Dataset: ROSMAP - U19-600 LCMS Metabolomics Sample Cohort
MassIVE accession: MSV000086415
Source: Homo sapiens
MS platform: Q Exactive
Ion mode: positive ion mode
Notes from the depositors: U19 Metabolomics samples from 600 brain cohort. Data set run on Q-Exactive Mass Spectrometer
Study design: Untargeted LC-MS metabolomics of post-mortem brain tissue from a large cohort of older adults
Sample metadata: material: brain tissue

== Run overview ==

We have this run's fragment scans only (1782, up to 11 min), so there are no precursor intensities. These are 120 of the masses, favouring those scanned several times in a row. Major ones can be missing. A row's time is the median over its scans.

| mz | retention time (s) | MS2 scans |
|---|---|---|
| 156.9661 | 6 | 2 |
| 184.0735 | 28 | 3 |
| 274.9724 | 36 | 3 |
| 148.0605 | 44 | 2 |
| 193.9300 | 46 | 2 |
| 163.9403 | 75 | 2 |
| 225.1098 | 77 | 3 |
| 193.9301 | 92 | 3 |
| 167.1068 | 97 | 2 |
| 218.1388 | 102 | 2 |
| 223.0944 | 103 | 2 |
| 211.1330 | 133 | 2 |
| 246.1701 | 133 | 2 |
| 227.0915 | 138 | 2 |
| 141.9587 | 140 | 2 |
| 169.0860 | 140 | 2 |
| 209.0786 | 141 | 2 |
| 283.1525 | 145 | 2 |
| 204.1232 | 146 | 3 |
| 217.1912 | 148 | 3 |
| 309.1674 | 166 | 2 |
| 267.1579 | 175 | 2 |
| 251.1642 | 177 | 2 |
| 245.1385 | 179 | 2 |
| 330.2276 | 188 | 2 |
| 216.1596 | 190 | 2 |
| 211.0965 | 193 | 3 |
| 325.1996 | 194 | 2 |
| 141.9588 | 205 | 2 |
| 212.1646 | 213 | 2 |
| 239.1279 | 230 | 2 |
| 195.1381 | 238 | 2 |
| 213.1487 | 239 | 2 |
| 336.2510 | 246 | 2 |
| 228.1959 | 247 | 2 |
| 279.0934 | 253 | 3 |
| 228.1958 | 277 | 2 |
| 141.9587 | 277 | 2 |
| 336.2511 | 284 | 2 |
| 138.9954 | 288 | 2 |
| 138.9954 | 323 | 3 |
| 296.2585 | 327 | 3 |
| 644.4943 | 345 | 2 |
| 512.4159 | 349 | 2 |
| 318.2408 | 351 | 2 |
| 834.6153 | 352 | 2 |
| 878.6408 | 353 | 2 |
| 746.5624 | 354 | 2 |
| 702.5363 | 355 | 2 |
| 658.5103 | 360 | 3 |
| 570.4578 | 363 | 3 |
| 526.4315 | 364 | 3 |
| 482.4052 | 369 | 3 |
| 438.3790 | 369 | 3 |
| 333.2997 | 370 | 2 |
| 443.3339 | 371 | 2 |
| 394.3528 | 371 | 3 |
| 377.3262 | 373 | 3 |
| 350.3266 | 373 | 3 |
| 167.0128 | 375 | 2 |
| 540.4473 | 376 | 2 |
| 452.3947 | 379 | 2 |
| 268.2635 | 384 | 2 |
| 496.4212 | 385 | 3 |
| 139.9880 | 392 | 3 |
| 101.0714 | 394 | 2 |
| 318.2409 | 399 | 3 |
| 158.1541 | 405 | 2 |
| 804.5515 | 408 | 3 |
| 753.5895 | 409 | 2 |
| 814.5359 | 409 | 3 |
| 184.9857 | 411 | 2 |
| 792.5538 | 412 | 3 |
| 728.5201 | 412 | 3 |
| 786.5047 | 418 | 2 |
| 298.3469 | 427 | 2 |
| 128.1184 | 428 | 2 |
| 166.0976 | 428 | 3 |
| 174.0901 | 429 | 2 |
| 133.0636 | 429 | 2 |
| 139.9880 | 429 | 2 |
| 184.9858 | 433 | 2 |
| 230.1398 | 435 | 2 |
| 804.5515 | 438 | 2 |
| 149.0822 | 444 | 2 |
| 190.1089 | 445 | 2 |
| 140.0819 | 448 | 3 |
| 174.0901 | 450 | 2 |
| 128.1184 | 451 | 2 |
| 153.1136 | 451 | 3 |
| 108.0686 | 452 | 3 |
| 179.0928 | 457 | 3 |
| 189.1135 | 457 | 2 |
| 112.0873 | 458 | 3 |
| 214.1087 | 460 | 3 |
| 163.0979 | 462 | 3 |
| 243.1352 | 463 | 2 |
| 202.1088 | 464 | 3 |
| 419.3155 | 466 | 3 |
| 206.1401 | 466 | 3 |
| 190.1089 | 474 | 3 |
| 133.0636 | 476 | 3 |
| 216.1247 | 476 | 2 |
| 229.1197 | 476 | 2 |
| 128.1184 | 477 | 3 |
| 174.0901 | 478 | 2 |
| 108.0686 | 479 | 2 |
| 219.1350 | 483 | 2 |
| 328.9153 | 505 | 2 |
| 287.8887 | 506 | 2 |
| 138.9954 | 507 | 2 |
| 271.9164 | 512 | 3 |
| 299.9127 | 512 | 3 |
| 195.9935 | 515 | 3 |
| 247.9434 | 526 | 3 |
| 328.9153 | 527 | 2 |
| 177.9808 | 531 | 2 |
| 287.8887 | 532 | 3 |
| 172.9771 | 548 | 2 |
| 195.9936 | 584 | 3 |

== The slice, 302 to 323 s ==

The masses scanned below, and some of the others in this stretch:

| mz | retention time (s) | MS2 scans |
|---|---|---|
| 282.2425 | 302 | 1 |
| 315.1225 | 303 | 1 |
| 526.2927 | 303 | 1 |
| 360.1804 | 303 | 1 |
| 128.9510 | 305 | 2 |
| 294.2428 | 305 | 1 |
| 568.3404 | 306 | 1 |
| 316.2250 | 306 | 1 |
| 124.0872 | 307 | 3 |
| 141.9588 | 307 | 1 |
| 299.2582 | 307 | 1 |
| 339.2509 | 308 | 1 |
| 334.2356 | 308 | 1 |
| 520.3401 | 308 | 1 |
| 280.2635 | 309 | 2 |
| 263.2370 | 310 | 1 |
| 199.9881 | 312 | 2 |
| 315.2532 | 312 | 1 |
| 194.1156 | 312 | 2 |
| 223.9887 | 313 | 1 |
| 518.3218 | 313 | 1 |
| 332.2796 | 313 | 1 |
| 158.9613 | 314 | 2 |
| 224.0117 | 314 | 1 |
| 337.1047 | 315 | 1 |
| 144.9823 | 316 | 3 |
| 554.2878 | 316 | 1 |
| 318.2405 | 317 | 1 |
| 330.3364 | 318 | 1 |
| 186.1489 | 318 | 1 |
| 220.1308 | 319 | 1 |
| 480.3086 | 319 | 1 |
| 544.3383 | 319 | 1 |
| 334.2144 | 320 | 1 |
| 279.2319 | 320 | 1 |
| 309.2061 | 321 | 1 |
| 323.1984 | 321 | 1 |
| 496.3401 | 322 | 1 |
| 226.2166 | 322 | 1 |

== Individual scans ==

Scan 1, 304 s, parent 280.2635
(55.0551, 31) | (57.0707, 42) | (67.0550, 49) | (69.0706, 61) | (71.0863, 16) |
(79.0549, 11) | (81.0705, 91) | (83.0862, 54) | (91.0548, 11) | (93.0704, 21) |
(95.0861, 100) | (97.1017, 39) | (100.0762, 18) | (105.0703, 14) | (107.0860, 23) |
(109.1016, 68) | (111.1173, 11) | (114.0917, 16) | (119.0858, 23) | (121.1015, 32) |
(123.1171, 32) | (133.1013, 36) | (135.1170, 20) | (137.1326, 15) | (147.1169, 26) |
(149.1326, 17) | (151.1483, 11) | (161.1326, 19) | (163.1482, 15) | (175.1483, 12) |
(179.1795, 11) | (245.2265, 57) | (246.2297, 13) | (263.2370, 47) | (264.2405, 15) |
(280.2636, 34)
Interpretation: Tentatively the lipid FA 18:2 amide (C18H33NO, [M+H]+). Confidence 0.66.
Peaks:
  280.2636 C18H34NO+ (precursor)
  263.2370 C18H31O+ (loss of NH3)
  245.2265 C18H29+ (loss of H2O + NH3)
  179.1795 C13H23+
  163.1482 C12H19+
  151.1483 C11H19+
  149.1326 C11H17+
  147.1169 C11H15+
  137.1326 C10H17+
  135.1170 C10H15+
  133.1013 C10H13+
  123.1171 C9H15+
  121.1015 C9H13+
  119.0858 C9H11+
  114.0917 C6H12NO+
  111.1173 C8H15+
  109.1016 C8H13+
  107.0860 C8H11+
  105.0703 C8H9+
  100.0762 C5H10NO+
  97.1017 C7H13+
  95.0861 C7H11+
  93.0704 C7H9+
  91.0548 C7H7+
  83.0862 C6H11+
  81.0705 C6H9+
  79.0549 C6H7+
  71.0863 C5H11+
  69.0706 C5H9+
  67.0550 C5H7+
  57.0707 C4H9+
  55.0551 C4H7+

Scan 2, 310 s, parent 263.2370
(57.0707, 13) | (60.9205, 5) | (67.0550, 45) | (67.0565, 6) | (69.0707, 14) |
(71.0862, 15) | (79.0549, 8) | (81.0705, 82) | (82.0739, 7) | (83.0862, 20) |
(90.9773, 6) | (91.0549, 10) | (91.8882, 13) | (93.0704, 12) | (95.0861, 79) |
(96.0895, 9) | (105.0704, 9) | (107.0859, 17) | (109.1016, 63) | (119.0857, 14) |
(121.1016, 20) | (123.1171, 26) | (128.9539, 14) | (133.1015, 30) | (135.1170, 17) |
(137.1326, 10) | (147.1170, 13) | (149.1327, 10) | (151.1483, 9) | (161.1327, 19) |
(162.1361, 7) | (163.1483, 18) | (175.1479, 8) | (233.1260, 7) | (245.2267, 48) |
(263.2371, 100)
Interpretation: Elutes with scan 1, and the two masses fit one molecule, C18H33NO, as [M+H]+ there and [M+H-NH3]+ here. That would make the ion C18H31O+.
Peaks:
  263.2371 C18H31O+ (precursor)
  245.2267 C18H29+ (loss of H2O)
  175.1479 C13H19+ (loss of C5H12O)
  163.1483 C12H19+
  161.1327 C12H17+
  151.1483 C11H19+
  149.1327 C11H17+
  147.1170 C11H15+
  137.1326 C10H17+
  135.1170 C10H15+
  133.1015 C10H13+
  123.1171 C9H15+
  121.1016 C9H13+
  119.0857 C9H11+
  109.1016 C8H13+
  107.0859 C8H11+
  105.0704 C8H9+
  95.0861 C7H11+
  93.0704 C7H9+
  91.0549 C7H7+
  83.0862 C6H11+
  81.0705 C6H9+
  79.0549 C6H7+
  71.0862 C5H11+
  69.0707 C5H9+
  67.0550 C5H7+
  57.0707 C4H9+

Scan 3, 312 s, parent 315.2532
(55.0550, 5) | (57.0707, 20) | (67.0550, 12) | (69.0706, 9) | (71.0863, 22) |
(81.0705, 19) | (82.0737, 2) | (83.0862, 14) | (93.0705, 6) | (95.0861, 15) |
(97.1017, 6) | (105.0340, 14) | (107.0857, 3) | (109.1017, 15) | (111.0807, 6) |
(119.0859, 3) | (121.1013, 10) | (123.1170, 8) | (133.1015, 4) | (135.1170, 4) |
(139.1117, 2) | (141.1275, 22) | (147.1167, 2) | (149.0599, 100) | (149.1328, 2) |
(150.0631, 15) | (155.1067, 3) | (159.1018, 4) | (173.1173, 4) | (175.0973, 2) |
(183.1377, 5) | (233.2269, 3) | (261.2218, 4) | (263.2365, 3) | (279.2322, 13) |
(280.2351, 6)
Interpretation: The ion is C18H35O4+. Confidence 0.98.
Peaks:
  279.2322 C18H31O2+ (loss of 2 H2O)
  261.2218 C18H29O+ (loss of 3 H2O)
  183.1377 C11H19O2+
  173.1173 C9H17O3+
  159.1018 C8H15O3+
  141.1275 C9H17O+
  133.1015 C10H13+
  123.1170 C9H15+
  121.1013 C9H13+
  111.0807 C7H11O+
  109.1017 C8H13+
  105.0340 C7H5O+
  97.1017 C7H13+
  95.0861 C7H11+
  93.0705 C7H9+
  83.0862 C6H11+
  81.0705 C6H9+
  71.0863 C5H11+
  69.0706 C5H9+
  67.0550 C5H7+
  57.0707 C4H9+
  55.0550 C4H7+

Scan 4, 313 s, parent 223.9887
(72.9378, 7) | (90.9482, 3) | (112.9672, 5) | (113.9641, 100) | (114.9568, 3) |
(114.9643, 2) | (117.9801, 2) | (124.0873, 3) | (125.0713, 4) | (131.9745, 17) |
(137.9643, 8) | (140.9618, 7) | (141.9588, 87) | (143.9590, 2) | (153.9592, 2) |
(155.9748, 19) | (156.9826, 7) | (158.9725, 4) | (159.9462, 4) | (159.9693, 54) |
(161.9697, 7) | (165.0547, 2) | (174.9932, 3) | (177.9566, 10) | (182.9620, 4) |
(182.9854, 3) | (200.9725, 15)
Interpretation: Reads as inorganic or metal-containing ion. Confidence 0.80.

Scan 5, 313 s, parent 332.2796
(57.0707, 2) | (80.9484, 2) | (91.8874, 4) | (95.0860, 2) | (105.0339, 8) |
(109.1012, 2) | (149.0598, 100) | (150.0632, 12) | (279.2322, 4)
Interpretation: Tentative composition C18H38NO4+.

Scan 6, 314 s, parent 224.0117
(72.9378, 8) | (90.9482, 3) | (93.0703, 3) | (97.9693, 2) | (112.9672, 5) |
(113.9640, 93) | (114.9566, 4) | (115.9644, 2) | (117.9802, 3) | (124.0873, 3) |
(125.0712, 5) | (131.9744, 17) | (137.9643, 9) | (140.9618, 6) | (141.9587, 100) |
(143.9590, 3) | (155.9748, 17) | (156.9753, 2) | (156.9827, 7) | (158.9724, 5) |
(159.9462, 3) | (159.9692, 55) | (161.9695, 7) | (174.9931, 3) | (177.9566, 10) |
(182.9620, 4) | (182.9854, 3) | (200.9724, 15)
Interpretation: Reads as inorganic or metal-containing ion. Confidence 0.80.

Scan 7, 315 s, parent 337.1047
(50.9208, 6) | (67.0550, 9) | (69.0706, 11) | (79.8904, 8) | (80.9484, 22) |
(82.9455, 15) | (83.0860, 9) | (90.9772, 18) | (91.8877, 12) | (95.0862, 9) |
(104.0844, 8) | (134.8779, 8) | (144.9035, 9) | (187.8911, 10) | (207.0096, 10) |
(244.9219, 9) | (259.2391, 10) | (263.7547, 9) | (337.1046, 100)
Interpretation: Tentative composition C18H18NaO5+. This scan alone may not settle the call.

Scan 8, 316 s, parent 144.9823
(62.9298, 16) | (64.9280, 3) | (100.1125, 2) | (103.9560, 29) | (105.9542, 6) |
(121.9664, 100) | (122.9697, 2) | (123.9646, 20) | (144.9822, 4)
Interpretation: Reads as inorganic or metal-containing ion. Confidence 0.80.

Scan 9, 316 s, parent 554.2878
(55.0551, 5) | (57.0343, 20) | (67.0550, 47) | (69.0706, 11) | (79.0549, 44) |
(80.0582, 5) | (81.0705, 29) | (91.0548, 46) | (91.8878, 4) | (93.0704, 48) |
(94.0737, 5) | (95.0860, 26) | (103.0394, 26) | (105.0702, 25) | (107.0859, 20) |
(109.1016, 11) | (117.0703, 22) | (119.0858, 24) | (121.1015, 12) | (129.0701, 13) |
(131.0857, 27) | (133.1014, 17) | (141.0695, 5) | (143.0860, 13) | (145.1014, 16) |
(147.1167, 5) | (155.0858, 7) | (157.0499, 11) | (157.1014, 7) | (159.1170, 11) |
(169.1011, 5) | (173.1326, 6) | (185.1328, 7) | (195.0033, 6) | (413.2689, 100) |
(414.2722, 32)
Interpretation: Tentatively the lipid LPS 22:5 (C28H46NO9P, [M+H-H2O]+). This ion alone may not settle the call. Confidence 0.50.
Peaks:
  413.2689 C26H37O4+
  185.1328 C14H17+
  173.1326 C13H17+
  169.1011 C13H13+
  159.1170 C12H15+
  157.1014 C12H13+
  157.0499 C7H9O4+
  155.0858 C12H11+
  147.1167 C11H15+
  145.1014 C11H13+
  143.0860 C11H11+
  141.0695 C11H9+
  133.1014 C10H13+
  131.0857 C10H11+
  129.0701 C10H9+
  121.1015 C9H13+
  119.0858 C9H11+
  117.0703 C9H9+
  109.1016 C8H13+
  107.0859 C8H11+
  105.0702 C8H9+
  103.0394 C4H7O3+
  95.0860 C7H11+
  93.0704 C7H9+
  91.0548 C7H7+
  81.0705 C6H9+
  79.0549 C6H7+
  69.0706 C5H9+
  67.0550 C5H7+
  57.0343 C3H5O+
  55.0551 C4H7+

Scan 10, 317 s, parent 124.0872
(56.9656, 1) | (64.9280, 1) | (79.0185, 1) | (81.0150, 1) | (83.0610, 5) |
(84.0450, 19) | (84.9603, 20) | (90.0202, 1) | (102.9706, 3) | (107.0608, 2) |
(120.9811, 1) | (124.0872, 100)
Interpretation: Tentative composition C6H10N3+. This scan alone may not settle the call.

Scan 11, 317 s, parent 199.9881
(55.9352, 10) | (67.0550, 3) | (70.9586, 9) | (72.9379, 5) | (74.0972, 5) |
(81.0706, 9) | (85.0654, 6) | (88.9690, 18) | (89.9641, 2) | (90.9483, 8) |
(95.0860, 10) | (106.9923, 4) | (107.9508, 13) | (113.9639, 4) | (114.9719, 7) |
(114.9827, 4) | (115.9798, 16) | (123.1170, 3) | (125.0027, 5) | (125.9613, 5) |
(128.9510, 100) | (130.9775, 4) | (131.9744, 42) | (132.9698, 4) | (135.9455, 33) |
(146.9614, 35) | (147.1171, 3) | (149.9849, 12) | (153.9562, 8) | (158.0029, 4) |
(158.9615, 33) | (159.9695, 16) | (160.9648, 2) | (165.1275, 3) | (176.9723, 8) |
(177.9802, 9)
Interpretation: Reads as inorganic or metal-containing ion. Confidence 0.80.

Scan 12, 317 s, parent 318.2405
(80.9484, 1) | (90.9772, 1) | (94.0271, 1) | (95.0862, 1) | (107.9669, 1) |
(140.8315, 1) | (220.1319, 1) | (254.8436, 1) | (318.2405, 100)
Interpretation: The ion is C18H33NNaO2+. This ion alone may not settle the call.

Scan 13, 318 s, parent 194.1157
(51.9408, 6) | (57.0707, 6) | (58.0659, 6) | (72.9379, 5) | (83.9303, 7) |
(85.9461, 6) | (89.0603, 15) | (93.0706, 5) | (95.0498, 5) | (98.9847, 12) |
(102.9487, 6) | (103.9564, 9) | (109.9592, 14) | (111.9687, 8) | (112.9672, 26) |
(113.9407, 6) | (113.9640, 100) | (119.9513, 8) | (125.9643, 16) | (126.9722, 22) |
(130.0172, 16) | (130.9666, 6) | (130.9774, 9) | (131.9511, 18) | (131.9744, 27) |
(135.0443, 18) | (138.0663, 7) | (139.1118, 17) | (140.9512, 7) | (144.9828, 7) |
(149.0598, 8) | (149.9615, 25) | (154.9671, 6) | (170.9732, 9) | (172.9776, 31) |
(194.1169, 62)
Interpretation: Reads as inorganic or metal-containing ion. This scan alone may not settle the call. Confidence 0.78.

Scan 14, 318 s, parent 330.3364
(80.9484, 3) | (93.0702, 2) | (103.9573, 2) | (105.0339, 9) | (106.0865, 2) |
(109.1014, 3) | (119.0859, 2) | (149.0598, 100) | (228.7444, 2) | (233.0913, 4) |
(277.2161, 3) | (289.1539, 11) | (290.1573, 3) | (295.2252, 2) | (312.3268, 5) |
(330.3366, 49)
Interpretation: C20H44NO2+; most likely C20H40O2 as [M+NH4]+. No structure assigned.

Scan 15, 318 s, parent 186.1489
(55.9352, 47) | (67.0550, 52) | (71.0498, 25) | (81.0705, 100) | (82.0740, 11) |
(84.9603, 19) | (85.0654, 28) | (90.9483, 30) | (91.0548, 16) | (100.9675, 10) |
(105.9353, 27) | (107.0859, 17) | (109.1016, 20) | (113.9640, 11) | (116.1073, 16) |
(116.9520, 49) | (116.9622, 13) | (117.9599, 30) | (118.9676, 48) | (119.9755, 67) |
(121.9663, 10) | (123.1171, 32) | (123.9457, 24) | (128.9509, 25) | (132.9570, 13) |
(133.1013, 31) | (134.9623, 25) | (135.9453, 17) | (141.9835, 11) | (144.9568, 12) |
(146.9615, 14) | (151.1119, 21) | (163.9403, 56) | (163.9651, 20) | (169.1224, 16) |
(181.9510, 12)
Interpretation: C10H20NO2+; most likely C10H16O2 as [M+NH4]+. No structure assigned. Some main peaks are unassigned, so the spectrum may be mixed.

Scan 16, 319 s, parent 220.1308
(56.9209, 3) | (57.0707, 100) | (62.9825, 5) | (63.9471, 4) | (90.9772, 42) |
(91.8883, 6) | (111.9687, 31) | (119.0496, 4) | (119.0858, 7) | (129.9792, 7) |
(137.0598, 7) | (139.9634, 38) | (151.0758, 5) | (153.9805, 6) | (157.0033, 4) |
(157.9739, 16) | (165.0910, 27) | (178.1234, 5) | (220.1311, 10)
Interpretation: Reads as inorganic or metal-containing ion. This scan alone may not settle the call. Confidence 0.78.

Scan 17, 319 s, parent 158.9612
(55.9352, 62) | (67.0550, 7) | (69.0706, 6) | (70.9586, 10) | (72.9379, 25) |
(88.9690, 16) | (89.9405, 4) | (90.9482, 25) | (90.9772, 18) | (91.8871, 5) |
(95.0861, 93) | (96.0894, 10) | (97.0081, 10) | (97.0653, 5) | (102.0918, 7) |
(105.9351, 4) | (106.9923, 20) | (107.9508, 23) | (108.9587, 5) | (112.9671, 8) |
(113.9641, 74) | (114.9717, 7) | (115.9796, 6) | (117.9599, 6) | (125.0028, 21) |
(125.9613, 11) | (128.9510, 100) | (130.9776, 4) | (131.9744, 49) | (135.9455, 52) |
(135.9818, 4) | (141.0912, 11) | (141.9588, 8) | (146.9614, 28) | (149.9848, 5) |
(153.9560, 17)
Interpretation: Reads as inorganic or metal-containing ion. Confidence 0.80.

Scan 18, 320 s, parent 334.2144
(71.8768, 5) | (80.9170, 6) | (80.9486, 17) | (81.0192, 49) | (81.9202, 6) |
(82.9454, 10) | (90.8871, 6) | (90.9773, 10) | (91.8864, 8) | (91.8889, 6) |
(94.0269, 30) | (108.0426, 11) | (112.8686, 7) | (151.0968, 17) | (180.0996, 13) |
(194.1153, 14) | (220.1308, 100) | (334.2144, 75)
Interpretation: Tentative composition C18H33KNO2+. This ion alone may not settle the call. Some main peaks are unassigned, so the spectrum may be mixed.

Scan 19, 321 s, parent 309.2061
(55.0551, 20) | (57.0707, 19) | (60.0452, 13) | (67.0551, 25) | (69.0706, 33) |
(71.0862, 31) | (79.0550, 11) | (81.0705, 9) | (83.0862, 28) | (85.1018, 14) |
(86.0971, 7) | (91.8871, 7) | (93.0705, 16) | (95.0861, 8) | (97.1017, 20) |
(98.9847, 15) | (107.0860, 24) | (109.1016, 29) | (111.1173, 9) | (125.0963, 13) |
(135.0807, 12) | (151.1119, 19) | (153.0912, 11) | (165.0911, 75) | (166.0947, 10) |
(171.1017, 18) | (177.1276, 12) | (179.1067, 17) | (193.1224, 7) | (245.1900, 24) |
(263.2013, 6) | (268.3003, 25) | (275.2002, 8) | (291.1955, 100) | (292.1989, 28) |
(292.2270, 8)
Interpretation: C18H29O4+; most likely C18H28O4 as [M+H]+. No structure assigned. Confidence 0.88.
Peaks:
  291.1955 C18H27O3+ (loss of H2O)
  263.2013 C17H27O2+ (loss of CH2O2)
  245.1900 C17H25O+ (loss of CH2O2 + H2O)
  193.1224 C12H17O2+
  179.1067 C11H15O2+
  177.1276 C12H17O+
  171.1017 C9H15O3+
  165.0911 C10H13O2+
  153.0912 C9H13O2+
  151.1119 C10H15O+
  135.0807 C9H11O+
  125.0963 C8H13O+
  111.1173 C8H15+
  109.1016 C8H13+
  107.0860 C8H11+
  97.1017 C7H13+
  95.0861 C7H11+
  93.0705 C7H9+
  85.1018 C6H13+
  83.0862 C6H11+
  81.0705 C6H9+
  79.0550 C6H7+
  71.0862 C5H11+
  69.0706 C5H9+
  67.0551 C5H7+
  57.0707 C4H9+
  55.0551 C4H7+

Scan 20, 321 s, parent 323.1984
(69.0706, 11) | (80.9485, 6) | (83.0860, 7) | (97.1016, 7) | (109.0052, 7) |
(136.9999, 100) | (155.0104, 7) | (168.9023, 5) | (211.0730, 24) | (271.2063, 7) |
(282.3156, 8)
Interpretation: Tentatively butyl 3-dibutoxyphosphorylpropanoate, CCCCOC(=O)CCP(=O)(OCCCC)OCCCC (C15H31O5P, [M+H]+). Confidence 0.70.
Possible structures for C15H31O5P [M+H]+ (probability):
  butyl 3-dibutoxyphosphorylpropanoate, CCCCOC(=O)CCP(=O)(OCCCC)OCCCC (0.70)
  other (0.30)
Peaks:
  211.0730 C7H16O5P+
  155.0104 C3H8O5P+
  136.9999 C3H6O4P+
  109.0052 C2H6O3P+
  97.1016 C7H13+
  83.0860 C6H11+
  69.0706 C5H9+

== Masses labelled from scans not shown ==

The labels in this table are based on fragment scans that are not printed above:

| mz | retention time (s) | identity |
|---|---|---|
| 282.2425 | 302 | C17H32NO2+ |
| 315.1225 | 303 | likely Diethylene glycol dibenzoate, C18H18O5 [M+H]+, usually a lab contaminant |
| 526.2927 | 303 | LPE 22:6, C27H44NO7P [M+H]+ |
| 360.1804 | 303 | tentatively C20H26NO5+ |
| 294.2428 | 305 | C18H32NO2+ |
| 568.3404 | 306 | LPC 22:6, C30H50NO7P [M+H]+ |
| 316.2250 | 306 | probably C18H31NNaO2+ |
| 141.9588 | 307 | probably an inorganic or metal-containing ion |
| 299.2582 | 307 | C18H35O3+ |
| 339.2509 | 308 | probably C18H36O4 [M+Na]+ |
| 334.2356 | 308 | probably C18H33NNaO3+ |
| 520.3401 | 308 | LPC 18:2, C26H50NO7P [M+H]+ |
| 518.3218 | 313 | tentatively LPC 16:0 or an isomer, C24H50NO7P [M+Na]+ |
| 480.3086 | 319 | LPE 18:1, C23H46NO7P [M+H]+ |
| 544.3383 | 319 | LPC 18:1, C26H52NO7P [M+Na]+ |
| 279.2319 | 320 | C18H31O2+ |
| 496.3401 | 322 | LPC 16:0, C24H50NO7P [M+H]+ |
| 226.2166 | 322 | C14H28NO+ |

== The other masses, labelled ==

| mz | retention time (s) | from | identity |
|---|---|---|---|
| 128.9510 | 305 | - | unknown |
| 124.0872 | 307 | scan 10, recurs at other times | tentatively C6H10N3+ (perhaps background, or a peak's tail) |
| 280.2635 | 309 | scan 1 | tentatively FA 18:2 amide, C18H33NO [M+H]+ |
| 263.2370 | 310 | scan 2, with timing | probably [M+H-NH3]+ of the molecule that gives 280.2635 (tentatively FA 18:2 amide) |
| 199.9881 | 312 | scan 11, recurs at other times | probably an inorganic or metal-containing ion (perhaps background, or a peak's tail) |
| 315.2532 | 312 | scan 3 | C18H35O4+ |
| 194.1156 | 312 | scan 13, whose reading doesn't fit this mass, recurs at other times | unknown (perhaps background, or a peak's tail) |
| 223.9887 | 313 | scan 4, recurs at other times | probably an inorganic or metal-containing ion (perhaps background, or a peak's tail) |
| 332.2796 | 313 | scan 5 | tentatively C18H38NO4+ |
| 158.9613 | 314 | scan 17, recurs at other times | probably an inorganic or metal-containing ion (perhaps background, or a peak's tail) |
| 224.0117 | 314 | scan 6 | probably an inorganic or metal-containing ion |
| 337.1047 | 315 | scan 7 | tentatively C18H18NaO5+ |
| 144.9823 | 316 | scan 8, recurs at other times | probably an inorganic or metal-containing ion (perhaps background, or a peak's tail) |
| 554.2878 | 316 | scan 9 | tentatively LPS 22:5, C28H46NO9P [M+H-H2O]+ |
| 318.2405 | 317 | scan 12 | probably C18H33NNaO2+ |
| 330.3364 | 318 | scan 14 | probably C20H40O2 [M+NH4]+ |
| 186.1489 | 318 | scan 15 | probably C10H16O2 [M+NH4]+ (the spectrum may be mixed) |
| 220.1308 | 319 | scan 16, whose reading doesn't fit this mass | unknown |
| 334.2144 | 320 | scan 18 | tentatively C18H33KNO2+ (the spectrum may be mixed) |
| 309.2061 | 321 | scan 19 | probably C18H28O4 [M+H]+ |
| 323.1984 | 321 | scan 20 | tentatively butyl 3-dibutoxyphosphorylpropanoate, C15H31O5P [M+H]+, usually a lab contaminant |

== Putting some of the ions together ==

- At 309 s, 2 masses probably come from one molecule, tentatively FA 18:2 amide (C18H33NO): 280.2635 [M+H]+ and 263.2370 [M+H-NH3]+.